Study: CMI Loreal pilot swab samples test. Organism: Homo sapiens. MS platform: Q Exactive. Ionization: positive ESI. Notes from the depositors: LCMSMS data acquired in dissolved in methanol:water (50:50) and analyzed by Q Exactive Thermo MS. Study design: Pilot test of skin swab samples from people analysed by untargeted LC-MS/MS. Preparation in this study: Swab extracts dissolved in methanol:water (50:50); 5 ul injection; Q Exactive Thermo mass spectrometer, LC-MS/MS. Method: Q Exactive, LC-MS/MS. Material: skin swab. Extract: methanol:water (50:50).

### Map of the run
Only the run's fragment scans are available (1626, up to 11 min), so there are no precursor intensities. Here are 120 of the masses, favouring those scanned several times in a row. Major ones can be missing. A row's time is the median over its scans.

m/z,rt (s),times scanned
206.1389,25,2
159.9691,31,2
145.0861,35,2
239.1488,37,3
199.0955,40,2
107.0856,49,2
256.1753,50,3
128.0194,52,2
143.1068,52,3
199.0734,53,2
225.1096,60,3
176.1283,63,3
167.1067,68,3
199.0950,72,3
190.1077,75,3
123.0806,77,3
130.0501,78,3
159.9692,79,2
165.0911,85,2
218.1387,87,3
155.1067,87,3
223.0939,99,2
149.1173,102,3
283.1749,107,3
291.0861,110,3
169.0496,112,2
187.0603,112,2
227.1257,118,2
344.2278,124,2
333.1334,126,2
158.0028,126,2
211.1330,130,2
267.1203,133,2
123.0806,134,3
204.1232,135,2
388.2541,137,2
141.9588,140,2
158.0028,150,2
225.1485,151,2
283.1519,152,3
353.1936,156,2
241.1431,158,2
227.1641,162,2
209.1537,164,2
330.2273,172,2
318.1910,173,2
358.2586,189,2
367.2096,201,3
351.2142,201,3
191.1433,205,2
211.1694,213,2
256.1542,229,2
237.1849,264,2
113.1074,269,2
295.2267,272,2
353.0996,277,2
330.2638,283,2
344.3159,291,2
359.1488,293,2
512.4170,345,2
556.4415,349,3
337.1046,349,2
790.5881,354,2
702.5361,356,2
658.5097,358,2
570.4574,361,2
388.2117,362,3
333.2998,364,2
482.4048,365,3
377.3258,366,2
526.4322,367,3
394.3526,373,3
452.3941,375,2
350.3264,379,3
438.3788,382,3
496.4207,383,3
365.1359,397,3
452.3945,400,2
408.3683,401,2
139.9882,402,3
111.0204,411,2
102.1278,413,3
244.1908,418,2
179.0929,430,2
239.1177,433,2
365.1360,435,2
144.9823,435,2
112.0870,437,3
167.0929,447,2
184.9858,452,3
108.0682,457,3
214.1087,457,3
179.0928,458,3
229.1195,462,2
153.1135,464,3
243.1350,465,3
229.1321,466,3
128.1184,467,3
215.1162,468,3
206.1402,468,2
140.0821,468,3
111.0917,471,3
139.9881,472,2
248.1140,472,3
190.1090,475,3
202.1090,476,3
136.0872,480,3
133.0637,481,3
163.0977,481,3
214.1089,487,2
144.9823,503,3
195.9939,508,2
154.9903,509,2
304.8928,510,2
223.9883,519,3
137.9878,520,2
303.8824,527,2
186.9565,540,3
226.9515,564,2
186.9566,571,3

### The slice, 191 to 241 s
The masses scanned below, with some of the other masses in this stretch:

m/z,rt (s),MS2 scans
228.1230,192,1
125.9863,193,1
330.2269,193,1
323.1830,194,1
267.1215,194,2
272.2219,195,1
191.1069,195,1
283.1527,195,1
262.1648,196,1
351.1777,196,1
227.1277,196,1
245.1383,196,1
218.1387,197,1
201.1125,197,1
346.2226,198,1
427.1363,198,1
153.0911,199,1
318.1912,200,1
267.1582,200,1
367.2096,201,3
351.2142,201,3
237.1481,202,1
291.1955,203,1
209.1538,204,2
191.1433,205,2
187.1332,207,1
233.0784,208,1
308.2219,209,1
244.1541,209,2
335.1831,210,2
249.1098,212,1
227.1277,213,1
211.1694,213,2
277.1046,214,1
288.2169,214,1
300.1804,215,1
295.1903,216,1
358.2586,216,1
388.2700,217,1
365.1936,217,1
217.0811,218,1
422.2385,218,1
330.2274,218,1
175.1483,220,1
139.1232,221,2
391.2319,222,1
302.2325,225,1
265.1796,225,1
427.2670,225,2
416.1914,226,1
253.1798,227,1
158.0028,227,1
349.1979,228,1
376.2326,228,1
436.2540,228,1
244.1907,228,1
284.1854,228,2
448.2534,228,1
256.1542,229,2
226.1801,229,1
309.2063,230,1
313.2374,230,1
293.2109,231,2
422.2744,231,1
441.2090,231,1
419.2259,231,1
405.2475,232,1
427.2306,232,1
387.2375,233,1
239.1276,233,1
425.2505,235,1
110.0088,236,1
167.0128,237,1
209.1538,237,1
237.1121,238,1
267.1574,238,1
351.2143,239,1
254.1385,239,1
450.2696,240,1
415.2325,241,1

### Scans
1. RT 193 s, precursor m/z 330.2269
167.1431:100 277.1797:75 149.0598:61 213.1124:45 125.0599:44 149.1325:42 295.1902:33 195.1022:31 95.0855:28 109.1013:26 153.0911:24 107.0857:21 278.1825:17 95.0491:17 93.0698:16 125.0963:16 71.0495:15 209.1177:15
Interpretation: Ion C17H32NO5+, likely [M+NH4]+ of C17H28O5; structure open.
Fragment ions: 71.0495 C4H7O+; 93.0698 C7H9+; 95.0491 C6H7O+; 95.0855 C7H11+; 107.0857 C8H11+; 109.1013 C8H13+; 125.0599 C7H9O2+; 125.0963 C8H13O+; 149.0598 C9H9O2+; 149.1325 C11H17+ (C6H15NO5 lost); 153.0911 C9H13O2+ (C8H19NO3 lost); 167.1431 C11H19O+ (C6H13NO4 lost); 213.1124 C11H17O4+ (C6H15NO lost); 277.1797 C17H25O3+ (2 H2O + NH3 lost); 295.1902 C17H27O4+ (H2O + NH3 lost)

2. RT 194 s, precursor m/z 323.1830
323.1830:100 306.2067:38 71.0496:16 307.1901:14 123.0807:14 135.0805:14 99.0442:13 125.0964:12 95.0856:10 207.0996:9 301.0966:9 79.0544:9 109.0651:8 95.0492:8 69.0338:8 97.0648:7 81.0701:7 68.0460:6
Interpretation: Fragments with one fitting formula: 125.0964 C8H13O+, 123.0807 C8H11O+, 109.0651 C7H9O+, 99.0442 C5H7O2+, 97.0648 C6H9O+, 95.0856 C7H11+, 95.0492 C6H7O+, 81.0701 C6H9+, 79.0544 C6H7+, 71.0496 C4H7O+, 69.0338 C4H5O+.

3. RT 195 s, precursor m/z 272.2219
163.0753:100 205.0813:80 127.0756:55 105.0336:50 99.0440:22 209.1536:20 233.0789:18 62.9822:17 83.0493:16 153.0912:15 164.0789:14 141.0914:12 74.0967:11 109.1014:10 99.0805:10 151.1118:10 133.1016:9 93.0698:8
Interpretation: Best ion formula, uncertain: C15H30NO3+. Some main peaks are unassigned, so the spectrum may be mixed.

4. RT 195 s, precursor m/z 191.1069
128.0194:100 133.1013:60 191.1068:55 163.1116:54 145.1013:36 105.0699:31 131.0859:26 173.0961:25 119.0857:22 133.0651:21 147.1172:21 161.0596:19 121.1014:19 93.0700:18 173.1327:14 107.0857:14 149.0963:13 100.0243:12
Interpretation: Ion formula C12H15O2+; adduct and structure open.
Fragment ions: 93.0700 C7H9+ (C5H6O2 lost); 105.0699 C8H9+ (C4H6O2 lost); 107.0857 C8H11+ (C4H4O2 lost); 119.0857 C9H11+ (C3H4O2 lost); 121.1014 C9H13+ (C3H2O2 lost); 131.0859 C10H11+ (C2H4O2 lost); 133.0651 C9H9O+ (C3H6O lost); 133.1013 C10H13+ (C2H2O2 lost); 145.1013 C11H13+ (CH2O2 lost); 147.1172 C11H15+ (CO2 lost); 149.0963 C10H13O+ (C2H2O lost); 161.0596 C10H9O2+ (C2H6 lost); 163.1116 C11H15O+ (CO lost); 173.0961 C12H13O+ (H2O lost); 191.1068 precursor

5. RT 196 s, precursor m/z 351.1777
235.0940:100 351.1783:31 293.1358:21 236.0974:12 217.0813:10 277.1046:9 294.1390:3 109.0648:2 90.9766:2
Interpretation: Ion C17H28NaO6+, likely [M+Na]+ of C17H28O6; structure open.
Fragment ions: 235.0940 C11H16NaO4+ (C6H12O2 lost); 277.1046 C13H18NaO5+ (C4H10O lost); 293.1358 C14H22NaO5+ (C3H6O lost); 351.1783 precursor

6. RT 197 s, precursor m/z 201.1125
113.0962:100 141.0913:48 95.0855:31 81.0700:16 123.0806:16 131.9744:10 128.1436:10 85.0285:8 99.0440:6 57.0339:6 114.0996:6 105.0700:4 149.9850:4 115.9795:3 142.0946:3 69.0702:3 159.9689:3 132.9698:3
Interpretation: Ion C10H17O4+, likely [M+H]+ of C10H16O4; structure open.
Fragment ions: 57.0339 C3H5O+ (C7H12O3 lost); 81.0700 C6H9+ (C4H8O4 lost); 85.0285 C4H5O2+ (C6H12O2 lost); 95.0855 C7H11+ (C3H6O4 lost); 99.0440 C5H7O2+ (C5H10O2 lost); 113.0962 C7H13O+ (C3H4O3 lost); 123.0806 C8H11O+ (C2H6O3 lost); 141.0913 C8H13O2+ (C2H4O2 lost)

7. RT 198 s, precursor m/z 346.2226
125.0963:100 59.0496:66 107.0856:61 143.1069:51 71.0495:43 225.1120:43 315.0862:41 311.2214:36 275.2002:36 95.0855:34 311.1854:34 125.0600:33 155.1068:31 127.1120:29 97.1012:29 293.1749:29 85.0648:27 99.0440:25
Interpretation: Elutes with scan 5, and together they fit one molecule, C17H28O6, as [M+Na]+ there and [M+NH4]+ here. The ion is then C17H32NO6+.
Fragment ions: 59.0496 C3H7O+; 71.0495 C4H7O+; 85.0648 C5H9O+; 95.0855 C7H11+; 97.1012 C7H13+; 99.0440 C5H7O2+; 107.0856 C8H11+; 125.0600 C7H9O2+; 125.0963 C8H13O+; 127.1120 C8H15O+; 143.1069 C8H15O2+; 155.1068 C9H15O2+ (C8H17NO4 lost); 293.1749 C17H25O4+ (2 H2O + NH3 lost); 311.1854 C17H27O5+ (H2O + NH3 lost)

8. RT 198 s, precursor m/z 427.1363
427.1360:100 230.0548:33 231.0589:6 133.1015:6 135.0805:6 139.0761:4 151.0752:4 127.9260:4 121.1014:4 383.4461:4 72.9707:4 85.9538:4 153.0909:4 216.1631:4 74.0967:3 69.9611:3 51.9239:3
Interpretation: Ion C21H24NaO8+, likely [M+Na]+ of C21H24O8; structure open.
Candidates for C21H24O8 [M+Na]+, with the chance of each: armaosigenin, COc1cc(C(O)C(CO)Oc2c(OC)cc(C=CC=O)cc2OC)ccc1O 14%; COC(=O)C=Cc1ccc(OC(CO)C(O)c2ccc(O)c(OC)c2)c(OC)c1 3%; none of these 83%
Fragment ions: 121.1014 C9H13+; 133.1015 C10H13+; 135.0805 C9H11O+; 139.0761 C8H11O2+; 151.0752 C9H11O2+; 153.0909 C9H13O2+; 230.0548 C11H11NaO4+•; 427.1360 precursor

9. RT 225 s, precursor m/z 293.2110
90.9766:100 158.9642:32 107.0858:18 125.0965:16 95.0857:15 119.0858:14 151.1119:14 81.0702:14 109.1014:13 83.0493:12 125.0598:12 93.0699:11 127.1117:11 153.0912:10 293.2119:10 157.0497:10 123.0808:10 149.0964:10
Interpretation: Best ion formula, uncertain: C18H29O3+.
Fragment ions: 81.0702 C6H9+; 83.0493 C5H7O+; 93.0699 C7H9+; 95.0857 C7H11+ (C11H18O3 lost); 107.0858 C8H11+ (C10H18O3 lost); 109.1014 C8H13+ (C10H16O3 lost); 119.0858 C9H11+ (C9H18O3 lost); 123.0808 C8H11O+ (C10H18O2 lost); 125.0598 C7H9O2+ (C11H20O lost); 125.0965 C8H13O+ (C10H16O2 lost); 127.1117 C8H15O+ (C10H14O2 lost); 149.0964 C10H13O+ (C8H16O2 lost); 151.1119 C10H15O+ (C8H14O2 lost); 153.0912 C9H13O2+ (C9H16O lost); 293.2119 precursor

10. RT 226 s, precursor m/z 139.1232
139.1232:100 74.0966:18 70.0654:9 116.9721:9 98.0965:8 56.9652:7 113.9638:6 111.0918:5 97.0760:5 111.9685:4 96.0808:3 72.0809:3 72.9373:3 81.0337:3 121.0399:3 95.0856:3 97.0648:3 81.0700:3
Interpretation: Best ion formula, uncertain: C8H15N2+. This spectrum alone may not be enough to confirm it.
Fragment ions: 70.0654 C4H8N+ (C4H7N lost); 72.0809 C4H10N+ (C4H5N lost); 74.0966 C4H12N+ (C4H3N lost); 81.0700 C6H9+ (C2H6N2 lost); 95.0856 C7H11+ (CH4N2 lost); 96.0808 C6H10N+ (C2H5N lost); 97.0760 C5H9N2+ (C3H6 lost); 98.0965 C6H12N+ (C2H3N lost); 111.0918 C6H11N2+ (C2H4 lost); 139.1232 precursor

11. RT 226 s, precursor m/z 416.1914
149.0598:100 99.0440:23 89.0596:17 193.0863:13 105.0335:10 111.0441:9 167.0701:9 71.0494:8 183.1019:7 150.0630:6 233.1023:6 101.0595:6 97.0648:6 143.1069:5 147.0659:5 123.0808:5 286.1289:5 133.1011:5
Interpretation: Ion C19H30NO9+, likely [M+NH4]+ of C19H26O9; structure open. Class: Benzene and substituted derivatives.
Candidates for C19H26O9 [M+NH4]+, with the chance of each: O=C(CCC(=O)OCCOCCOC(=O)c1ccccc1)OCCOCCO (in silico) 11%; none of these 89%
Fragment ions: 71.0494 C4H7O+; 89.0596 C4H9O2+; 97.0648 C6H9O+; 99.0440 C5H7O2+; 101.0595 C5H9O2+; 105.0335 C7H5O+; 111.0441 C6H7O2+; 123.0808 C8H11O+; 133.1011 C10H13+; 143.1069 C8H15O2+; 147.0659 C6H11O4+; 149.0598 C9H9O2+; 167.0701 C9H11O3+; 183.1019 C10H15O3+; 193.0863 C11H13O3+; 233.1023 C10H17O6+ (C9H13NO3 lost); 286.1289 C13H20NO6+ (C6H10O3 lost)

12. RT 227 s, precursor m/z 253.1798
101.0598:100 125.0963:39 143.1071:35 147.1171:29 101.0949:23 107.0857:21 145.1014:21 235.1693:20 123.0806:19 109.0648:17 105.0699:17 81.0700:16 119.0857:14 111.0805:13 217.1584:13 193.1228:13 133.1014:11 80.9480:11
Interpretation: Ion formula C15H25O3+; adduct and structure open.
Fragment ions: 81.0700 C6H9+ (C9H16O3 lost); 101.0598 C5H9O2+ (C10H16O lost); 105.0699 C8H9+ (C7H16O3 lost); 107.0857 C8H11+ (C7H14O3 lost); 109.0648 C7H9O+ (C8H16O2 lost); 111.0805 C7H11O+ (C8H14O2 lost); 119.0857 C9H11+ (C6H14O3 lost); 123.0806 C8H11O+ (C7H14O2 lost); 125.0963 C8H13O+ (C7H12O2 lost); 133.1014 C10H13+ (C5H12O3 lost); 143.1071 C8H15O2+ (C7H10O lost); 147.1171 C11H15+ (C4H10O3 lost); 193.1228 C12H17O2+ (C3H8O lost); 217.1584 C15H21O+ (2 H2O lost); 235.1693 C15H23O2+ (H2O lost)

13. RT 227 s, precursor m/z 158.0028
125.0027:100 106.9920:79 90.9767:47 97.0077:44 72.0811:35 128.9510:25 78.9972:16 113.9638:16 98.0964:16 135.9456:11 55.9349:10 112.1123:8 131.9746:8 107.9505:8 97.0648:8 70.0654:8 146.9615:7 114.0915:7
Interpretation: Not annotated.

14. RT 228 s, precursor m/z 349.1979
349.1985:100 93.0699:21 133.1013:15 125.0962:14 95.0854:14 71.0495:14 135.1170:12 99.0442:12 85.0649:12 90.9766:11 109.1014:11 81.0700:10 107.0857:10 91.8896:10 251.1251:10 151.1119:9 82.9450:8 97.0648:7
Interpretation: Best ion formula, uncertain: C18H30NaO5+. This ion alone may not settle the call.
Fragment ions: 71.0495 C4H7O+; 81.0700 C6H9+; 85.0649 C5H9O+; 93.0699 C7H9+; 95.0854 C7H11+; 97.0648 C6H9O+; 99.0442 C5H7O2+; 107.0857 C8H11+; 109.1014 C8H13+; 125.0962 C8H13O+; 133.1013 C10H13+; 135.1170 C10H15+; 151.1119 C10H15O+ (C8H15NaO4 lost); 251.1251 C12H20NaO4+ (C6H10O lost); 349.1985 precursor

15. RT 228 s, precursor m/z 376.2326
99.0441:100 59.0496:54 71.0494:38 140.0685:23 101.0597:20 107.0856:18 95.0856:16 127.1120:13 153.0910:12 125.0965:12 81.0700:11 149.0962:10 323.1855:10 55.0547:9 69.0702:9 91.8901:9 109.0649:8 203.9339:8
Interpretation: Ion C18H34NO7+, likely [M+NH4]+ of C18H30O7; structure open.
Fragment ions: 55.0547 C4H7+; 59.0496 C3H7O+; 69.0702 C5H9+; 71.0494 C4H7O+; 81.0700 C6H9+; 95.0856 C7H11+; 99.0441 C5H7O2+; 101.0597 C5H9O2+; 107.0856 C8H11+; 109.0649 C7H9O+; 125.0965 C8H13O+; 127.1120 C8H15O+; 149.0962 C10H13O+; 153.0910 C9H13O2+; 323.1855 C18H27O5+ (2 H2O + NH3 lost)

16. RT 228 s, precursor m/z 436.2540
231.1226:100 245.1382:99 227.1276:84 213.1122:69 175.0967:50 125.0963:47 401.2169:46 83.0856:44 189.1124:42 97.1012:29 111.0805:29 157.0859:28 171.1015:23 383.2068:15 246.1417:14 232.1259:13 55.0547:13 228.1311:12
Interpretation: Best ion formula, uncertain: C20H38NO9+.
Fragment ions: 55.0547 C4H7+; 83.0856 C6H11+; 97.1012 C7H13+; 111.0805 C7H11O+; 125.0963 C8H13O+; 157.0859 C8H13O3+; 171.1015 C9H15O3+; 175.0967 C8H15O4+; 189.1124 C9H17O4+; 213.1122 C11H17O4+; 227.1276 C12H19O4+; 231.1226 C11H19O5+; 245.1382 C12H21O5+ (C8H17NO4 lost); 383.2068 C20H31O7+ (2 H2O + NH3 lost); 401.2169 C20H33O8+ (H2O + NH3 lost)

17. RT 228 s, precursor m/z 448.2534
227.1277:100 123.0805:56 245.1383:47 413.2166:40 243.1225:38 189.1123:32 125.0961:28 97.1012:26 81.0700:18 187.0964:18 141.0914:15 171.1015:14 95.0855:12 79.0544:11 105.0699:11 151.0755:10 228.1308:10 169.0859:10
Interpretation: Best ion formula, uncertain: C21H38NO9+.
Fragment ions: 79.0544 C6H7+; 81.0700 C6H9+; 95.0855 C7H11+; 97.1012 C7H13+; 105.0699 C8H9+; 123.0805 C8H11O+; 125.0961 C8H13O+; 141.0914 C8H13O2+; 151.0755 C9H11O2+; 169.0859 C9H13O3+; 171.1015 C9H15O3+; 187.0964 C9H15O4+; 189.1123 C9H17O4+; 227.1277 C12H19O4+; 243.1225 C12H19O5+; 245.1383 C12H21O5+; 413.2166 C21H33O8+ (H2O + NH3 lost)

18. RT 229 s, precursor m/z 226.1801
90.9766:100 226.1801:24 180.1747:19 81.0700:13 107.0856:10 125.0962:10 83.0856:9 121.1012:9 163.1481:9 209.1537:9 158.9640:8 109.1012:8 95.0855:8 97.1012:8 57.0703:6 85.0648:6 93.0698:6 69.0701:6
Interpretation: Best ion formula, uncertain: C13H24NO2+. Some main peaks are unassigned, so the spectrum may be mixed.

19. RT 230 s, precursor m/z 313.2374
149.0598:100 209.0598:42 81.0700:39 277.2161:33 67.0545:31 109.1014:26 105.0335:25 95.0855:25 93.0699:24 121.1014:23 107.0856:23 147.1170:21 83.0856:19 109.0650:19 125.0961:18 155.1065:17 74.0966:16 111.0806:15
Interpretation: Probably FA 18:2;O2, C18H32O4, as [M+H]+.
Fragment ions: 67.0545 C5H7+; 81.0700 C6H9+; 83.0856 C6H11+; 93.0699 C7H9+; 95.0855 C7H11+; 105.0335 C7H5O+; 107.0856 C8H11+; 109.0650 C7H9O+; 109.1014 C8H13+; 111.0806 C7H11O+; 121.1014 C9H13+ (C9H20O4 lost); 125.0961 C8H13O+ (C10H20O3 lost); 147.1170 C11H15+; 149.0598 C9H9O2+; 155.1065 C9H15O2+ (C9H18O2 lost); 277.2161 C18H29O2+ (2 H2O lost)

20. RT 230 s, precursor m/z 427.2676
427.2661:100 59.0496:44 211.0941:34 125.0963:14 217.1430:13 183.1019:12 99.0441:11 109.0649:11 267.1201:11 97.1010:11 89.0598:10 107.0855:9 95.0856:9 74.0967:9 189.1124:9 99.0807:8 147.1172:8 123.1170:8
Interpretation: Fragments with one fitting formula: 147.1172 C11H15+, 125.0963 C8H13O+, 123.1170 C9H15+, 109.0649 C7H9O+, 107.0855 C8H11+, 99.0807 C6H11O+, 99.0441 C5H7O2+, 97.1010 C7H13+, 95.0856 C7H11+, 89.0598 C4H9O2+, 74.0967 C4H12N+, 59.0496 C3H7O+. Commonly read as 89.0598 (polyethylene glycol unit), though other structures fit.

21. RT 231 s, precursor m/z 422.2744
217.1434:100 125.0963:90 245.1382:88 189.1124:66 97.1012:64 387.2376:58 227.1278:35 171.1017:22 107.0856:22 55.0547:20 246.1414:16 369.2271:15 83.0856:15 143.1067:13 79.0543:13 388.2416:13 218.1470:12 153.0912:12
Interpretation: Best ion formula, uncertain: C20H40NO8+.
Fragment ions: 55.0547 C4H7+; 79.0543 C6H7+; 83.0856 C6H11+; 97.1012 C7H13+; 107.0856 C8H11+; 125.0963 C8H13O+; 143.1067 C8H15O2+; 153.0912 C9H13O2+; 171.1017 C9H15O3+; 189.1124 C9H17O4+; 217.1434 C11H21O4+; 227.1278 C12H19O4+; 245.1382 C12H21O5+ (C8H19NO3 lost); 369.2271 C20H33O6+ (2 H2O + NH3 lost); 387.2376 C20H35O7+ (H2O + NH3 lost)

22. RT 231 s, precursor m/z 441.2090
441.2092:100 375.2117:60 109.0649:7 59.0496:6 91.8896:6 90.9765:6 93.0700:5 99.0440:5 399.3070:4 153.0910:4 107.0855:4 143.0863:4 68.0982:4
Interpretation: Ion formula C20H34NaO9+; adduct and structure open. This ion alone may not settle the call.

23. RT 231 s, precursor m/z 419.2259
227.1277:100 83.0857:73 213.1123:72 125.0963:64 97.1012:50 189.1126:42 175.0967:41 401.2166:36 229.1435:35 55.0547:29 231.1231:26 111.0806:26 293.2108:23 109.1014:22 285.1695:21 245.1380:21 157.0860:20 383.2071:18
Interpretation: Best ion formula, uncertain: C20H35O9+.
Fragment ions: 55.0547 C4H7+; 83.0857 C6H11+; 97.1012 C7H13+; 109.1014 C8H13+; 111.0806 C7H11O+; 125.0963 C8H13O+; 157.0860 C8H13O3+; 175.0967 C8H15O4+; 189.1126 C9H17O4+; 213.1123 C11H17O4+; 227.1277 C12H19O4+ (C8H16O5 lost); 229.1435 C12H21O4+ (C8H14O5 lost); 231.1231 C11H19O5+ (C9H16O4 lost); 245.1380 C12H21O5+ (C8H14O4 lost); 285.1695 C15H25O5+ (C5H10O4 lost); 293.2108 C18H29O3+ (C2H6O6 lost); 383.2071 C20H31O7+ (2 H2O lost); 401.2166 C20H33O8+ (H2O lost)

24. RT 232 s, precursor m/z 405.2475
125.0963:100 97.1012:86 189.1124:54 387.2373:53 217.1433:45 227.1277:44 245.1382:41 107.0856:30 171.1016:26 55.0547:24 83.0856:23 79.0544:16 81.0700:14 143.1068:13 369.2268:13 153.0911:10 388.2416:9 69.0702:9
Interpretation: Best ion formula, uncertain: C20H37O8+.
Fragment ions: 55.0547 C4H7+; 69.0702 C5H9+; 79.0544 C6H7+; 81.0700 C6H9+; 83.0856 C6H11+; 97.1012 C7H13+; 107.0856 C8H11+; 125.0963 C8H13O+; 143.1068 C8H15O2+; 153.0911 C9H13O2+; 171.1016 C9H15O3+; 189.1124 C9H17O4+; 217.1433 C11H21O4+ (C9H16O4 lost); 227.1277 C12H19O4+ (C8H18O4 lost); 245.1382 C12H21O5+ (C8H16O3 lost); 369.2268 C20H33O6+ (2 H2O lost); 387.2373 C20H35O7+ (H2O lost)

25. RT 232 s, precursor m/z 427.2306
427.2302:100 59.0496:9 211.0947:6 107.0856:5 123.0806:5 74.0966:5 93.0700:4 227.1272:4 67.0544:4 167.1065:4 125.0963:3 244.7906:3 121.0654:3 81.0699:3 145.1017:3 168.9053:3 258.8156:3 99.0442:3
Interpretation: Best ion formula, uncertain: C20H36NaO8+.
Fragment ions: 59.0496 C3H7O+; 67.0544 C5H7+; 81.0699 C6H9+; 93.0700 C7H9+; 99.0442 C5H7O2+; 107.0856 C8H11+; 121.0654 C8H9O+; 123.0806 C8H11O+; 125.0963 C8H13O+; 145.1017 C11H13+; 167.1065 C10H15O2+; 211.0947 C9H16NaO4+; 227.1272 C12H19O4+; 427.2302 precursor

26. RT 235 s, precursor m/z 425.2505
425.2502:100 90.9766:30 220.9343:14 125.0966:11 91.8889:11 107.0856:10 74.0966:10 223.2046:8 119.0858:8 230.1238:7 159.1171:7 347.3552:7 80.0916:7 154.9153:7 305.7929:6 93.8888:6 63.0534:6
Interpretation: Best ion formula, uncertain: C21H38NaO7+. This ion alone may not settle the call.

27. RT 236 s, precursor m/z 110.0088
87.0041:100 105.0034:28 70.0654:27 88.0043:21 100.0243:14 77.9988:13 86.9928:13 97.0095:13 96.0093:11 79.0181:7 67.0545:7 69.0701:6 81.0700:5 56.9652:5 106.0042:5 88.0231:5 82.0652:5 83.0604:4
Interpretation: Reads as magnesium adduct ion (MgC3H4NO2+).

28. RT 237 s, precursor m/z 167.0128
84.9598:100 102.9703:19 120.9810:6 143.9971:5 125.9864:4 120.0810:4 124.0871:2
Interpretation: Reads as inorganic or metal-containing ion.

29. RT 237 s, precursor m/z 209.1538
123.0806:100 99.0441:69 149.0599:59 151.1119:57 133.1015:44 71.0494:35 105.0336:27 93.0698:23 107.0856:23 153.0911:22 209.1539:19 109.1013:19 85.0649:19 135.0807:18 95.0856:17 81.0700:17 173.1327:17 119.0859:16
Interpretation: Ion C13H21O2+, likely [M+H]+ of C13H20O2; structure open.
Candidates for C13H20O2 [M+H]+, with the chance of each: CC(=O)C=CC12OC1(C)CCCC2(C)C 12%; 3,5,5-trimethyl-4-(3-oxobutyl)cyclohex-2-en-1-one, CC(=O)CCC1C(C)=CC(=O)CC1(C)C 9%; none of these 79%
Fragment ions: 71.0494 C4H7O+ (C9H14O lost); 81.0700 C6H9+ (C7H12O2 lost); 85.0649 C5H9O+ (C8H12O lost); 93.0698 C7H9+ (C6H12O2 lost); 95.0856 C7H11+ (C6H10O2 lost); 99.0441 C5H7O2+ (C8H14 lost); 105.0336 C7H5O+; 107.0856 C8H11+ (C5H10O2 lost); 109.1013 C8H13+ (C5H8O2 lost); 119.0859 C9H11+ (C4H10O2 lost); 123.0806 C8H11O+ (C5H10O lost); 133.1015 C10H13+ (C3H8O2 lost); 135.0807 C9H11O+ (C4H10O lost); 151.1119 C10H15O+ (C3H6O lost); 153.0911 C9H13O2+ (C4H8 lost); 173.1327 C13H17+ (2 H2O lost); 209.1539 precursor

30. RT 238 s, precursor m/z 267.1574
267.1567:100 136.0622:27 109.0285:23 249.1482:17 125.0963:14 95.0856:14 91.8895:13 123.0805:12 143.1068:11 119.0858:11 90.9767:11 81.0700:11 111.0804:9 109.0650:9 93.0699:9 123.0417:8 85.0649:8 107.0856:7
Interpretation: Best ion formula, uncertain: C13H24NaO4+. This ion alone may not settle the call.
Fragment ions: 81.0700 C6H9+ (C7H15NaO4 lost); 85.0649 C5H9O+ (C8H15NaO3 lost); 93.0699 C7H9+; 95.0856 C7H11+ (C6H13NaO4 lost); 107.0856 C8H11+; 109.0285 C6H5O2+; 109.0650 C7H9O+; 111.0804 C7H11O+ (C6H13NaO3 lost); 119.0858 C9H11+; 123.0417 C5H8NaO2+ (C8H16O2 lost); 123.0805 C8H11O+; 125.0963 C8H13O+ (C5H11NaO3 lost); 143.1068 C8H15O2+ (C5H9NaO2 lost); 267.1567 precursor

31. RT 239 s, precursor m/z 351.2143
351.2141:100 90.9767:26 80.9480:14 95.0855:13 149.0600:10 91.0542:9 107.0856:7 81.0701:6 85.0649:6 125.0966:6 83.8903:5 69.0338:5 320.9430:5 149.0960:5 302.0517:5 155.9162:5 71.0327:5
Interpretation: Ion C18H32NaO5+, likely [M+Na]+ of C18H32O5; structure open. This ion alone may not settle the call.
Fragment ions: 69.0338 C4H5O+; 81.0701 C6H9+; 85.0649 C5H9O+; 91.0542 C7H7+; 95.0855 C7H11+; 107.0856 C8H11+; 125.0966 C8H13O+; 149.0600 C9H9O2+; 149.0960 C10H13O+; 351.2141 precursor

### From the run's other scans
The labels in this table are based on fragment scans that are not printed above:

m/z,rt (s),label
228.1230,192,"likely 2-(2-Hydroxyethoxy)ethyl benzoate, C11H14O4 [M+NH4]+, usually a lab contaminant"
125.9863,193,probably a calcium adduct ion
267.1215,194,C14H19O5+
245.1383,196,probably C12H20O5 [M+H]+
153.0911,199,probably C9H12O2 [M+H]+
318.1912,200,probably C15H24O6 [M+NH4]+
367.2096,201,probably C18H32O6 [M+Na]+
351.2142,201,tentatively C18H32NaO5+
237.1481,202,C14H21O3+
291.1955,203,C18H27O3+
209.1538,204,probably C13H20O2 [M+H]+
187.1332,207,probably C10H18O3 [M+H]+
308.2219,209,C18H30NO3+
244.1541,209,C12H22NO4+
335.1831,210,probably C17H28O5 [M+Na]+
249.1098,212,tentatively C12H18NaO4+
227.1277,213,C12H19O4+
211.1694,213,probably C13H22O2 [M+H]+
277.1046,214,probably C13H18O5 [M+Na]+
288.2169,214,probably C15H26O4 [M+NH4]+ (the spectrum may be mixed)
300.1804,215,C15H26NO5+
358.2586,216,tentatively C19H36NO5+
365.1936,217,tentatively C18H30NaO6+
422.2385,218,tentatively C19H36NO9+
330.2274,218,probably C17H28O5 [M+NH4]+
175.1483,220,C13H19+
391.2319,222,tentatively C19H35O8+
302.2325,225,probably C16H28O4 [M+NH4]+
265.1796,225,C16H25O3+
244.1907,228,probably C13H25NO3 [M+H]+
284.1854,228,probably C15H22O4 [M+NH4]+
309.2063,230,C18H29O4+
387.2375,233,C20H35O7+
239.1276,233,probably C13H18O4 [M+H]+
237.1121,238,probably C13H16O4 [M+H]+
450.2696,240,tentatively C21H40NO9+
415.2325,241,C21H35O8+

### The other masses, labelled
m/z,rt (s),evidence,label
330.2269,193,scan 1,probably C17H28O5 [M+NH4]+
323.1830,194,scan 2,unlabelled
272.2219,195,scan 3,tentatively C15H30NO3+ (the spectrum may be mixed)
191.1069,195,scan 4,C12H15O2+
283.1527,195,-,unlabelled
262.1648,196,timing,probably [M+NH4]+ of the molecule that gives 245.1383 (C12H20O5)
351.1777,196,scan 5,probably C17H28O6 [M+Na]+
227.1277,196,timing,probably [M+H-H2O]+ of the molecule that gives 245.1383 (C12H20O5)
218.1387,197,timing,probably [M+NH4]+ of the molecule that gives 201.1125 (C10H16O4)
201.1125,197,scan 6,probably C10H16O4 [M+H]+
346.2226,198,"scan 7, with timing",probably [M+NH4]+ of the molecule that gives 351.1777 (C17H28O6)
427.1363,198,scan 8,probably C21H24O8 [M+Na]+
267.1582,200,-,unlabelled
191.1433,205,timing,probably [M+H-H2O]+ of the molecule that gives 209.1538 (C13H20O2)
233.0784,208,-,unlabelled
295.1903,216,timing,probably [M+H-H2O]+ of the molecule that gives 330.2274 (C17H28O5)
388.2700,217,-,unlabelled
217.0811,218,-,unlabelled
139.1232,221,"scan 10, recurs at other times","tentatively C8H15N2+ (perhaps background, or a peak's tail)"
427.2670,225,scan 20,unlabelled
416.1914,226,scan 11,probably C19H26O9 [M+NH4]+
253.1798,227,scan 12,C15H25O3+
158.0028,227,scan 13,unlabelled
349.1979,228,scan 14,tentatively C18H30NaO5+
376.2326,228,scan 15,probably C18H30O7 [M+NH4]+
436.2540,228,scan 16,tentatively C20H38NO9+
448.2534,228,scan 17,tentatively C21H38NO9+
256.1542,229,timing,probably [M+NH4]+ of the molecule that gives 239.1276 (C13H18O4)
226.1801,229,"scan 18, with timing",probably [M+H-H2O]+ of the molecule that gives 244.1907 (C13H25NO3)
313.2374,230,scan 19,"likely FA 18:2;O2, C18H32O4 [M+H]+"
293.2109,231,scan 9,tentatively C18H29O3+
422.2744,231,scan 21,tentatively C20H40NO8+
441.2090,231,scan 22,probably C20H34NaO9+
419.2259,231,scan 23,tentatively C20H35O9+
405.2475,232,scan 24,tentatively C20H37O8+
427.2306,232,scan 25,tentatively C20H36NaO8+
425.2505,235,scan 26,tentatively C21H38NaO7+
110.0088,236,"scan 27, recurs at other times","probably a magnesium adduct ion (perhaps background, or a peak's tail)"
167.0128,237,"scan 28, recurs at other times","probably an inorganic or metal-containing ion (perhaps background, or a peak's tail)"
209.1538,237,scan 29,probably C13H20O2 [M+H]+
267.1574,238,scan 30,tentatively C13H24NaO4+
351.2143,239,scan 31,probably C18H32O5 [M+Na]+
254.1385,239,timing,probably [M+NH4]+ of the molecule that gives 237.1121 (C13H16O4)

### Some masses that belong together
- At 196 s, 2 masses probably come from one molecule, C17H28O6: 351.1777 [M+Na]+ and 346.2226 [M+NH4]+.
- At 196 s, 3 masses probably come from one molecule, C12H20O5: 245.1383 [M+H]+, 262.1648 [M+NH4]+ and 227.1277 [M+H-H2O]+.
- At 197 s, 2 masses probably come from one molecule, C10H16O4: 201.1125 [M+H]+ and 218.1387 [M+NH4]+.
- At 204 s, 2 masses probably come from one molecule, C13H20O2: 209.1538 [M+H]+ and 191.1433 [M+H-H2O]+.
- At 218 s, 2 masses probably come from one molecule, C17H28O5: 330.2274 [M+NH4]+ and 295.1903 [M+H-H2O]+.
- At 228 s, 2 masses probably come from one molecule, C13H25NO3: 244.1907 [M+H]+ and 226.1801 [M+H-H2O]+.
- At 233 s, 2 masses probably come from one molecule, C13H18O4: 239.1276 [M+H]+ and 256.1542 [M+NH4]+.
- At 238 s, 2 masses probably come from one molecule, C13H16O4: 237.1121 [M+H]+ and 254.1385 [M+NH4]+.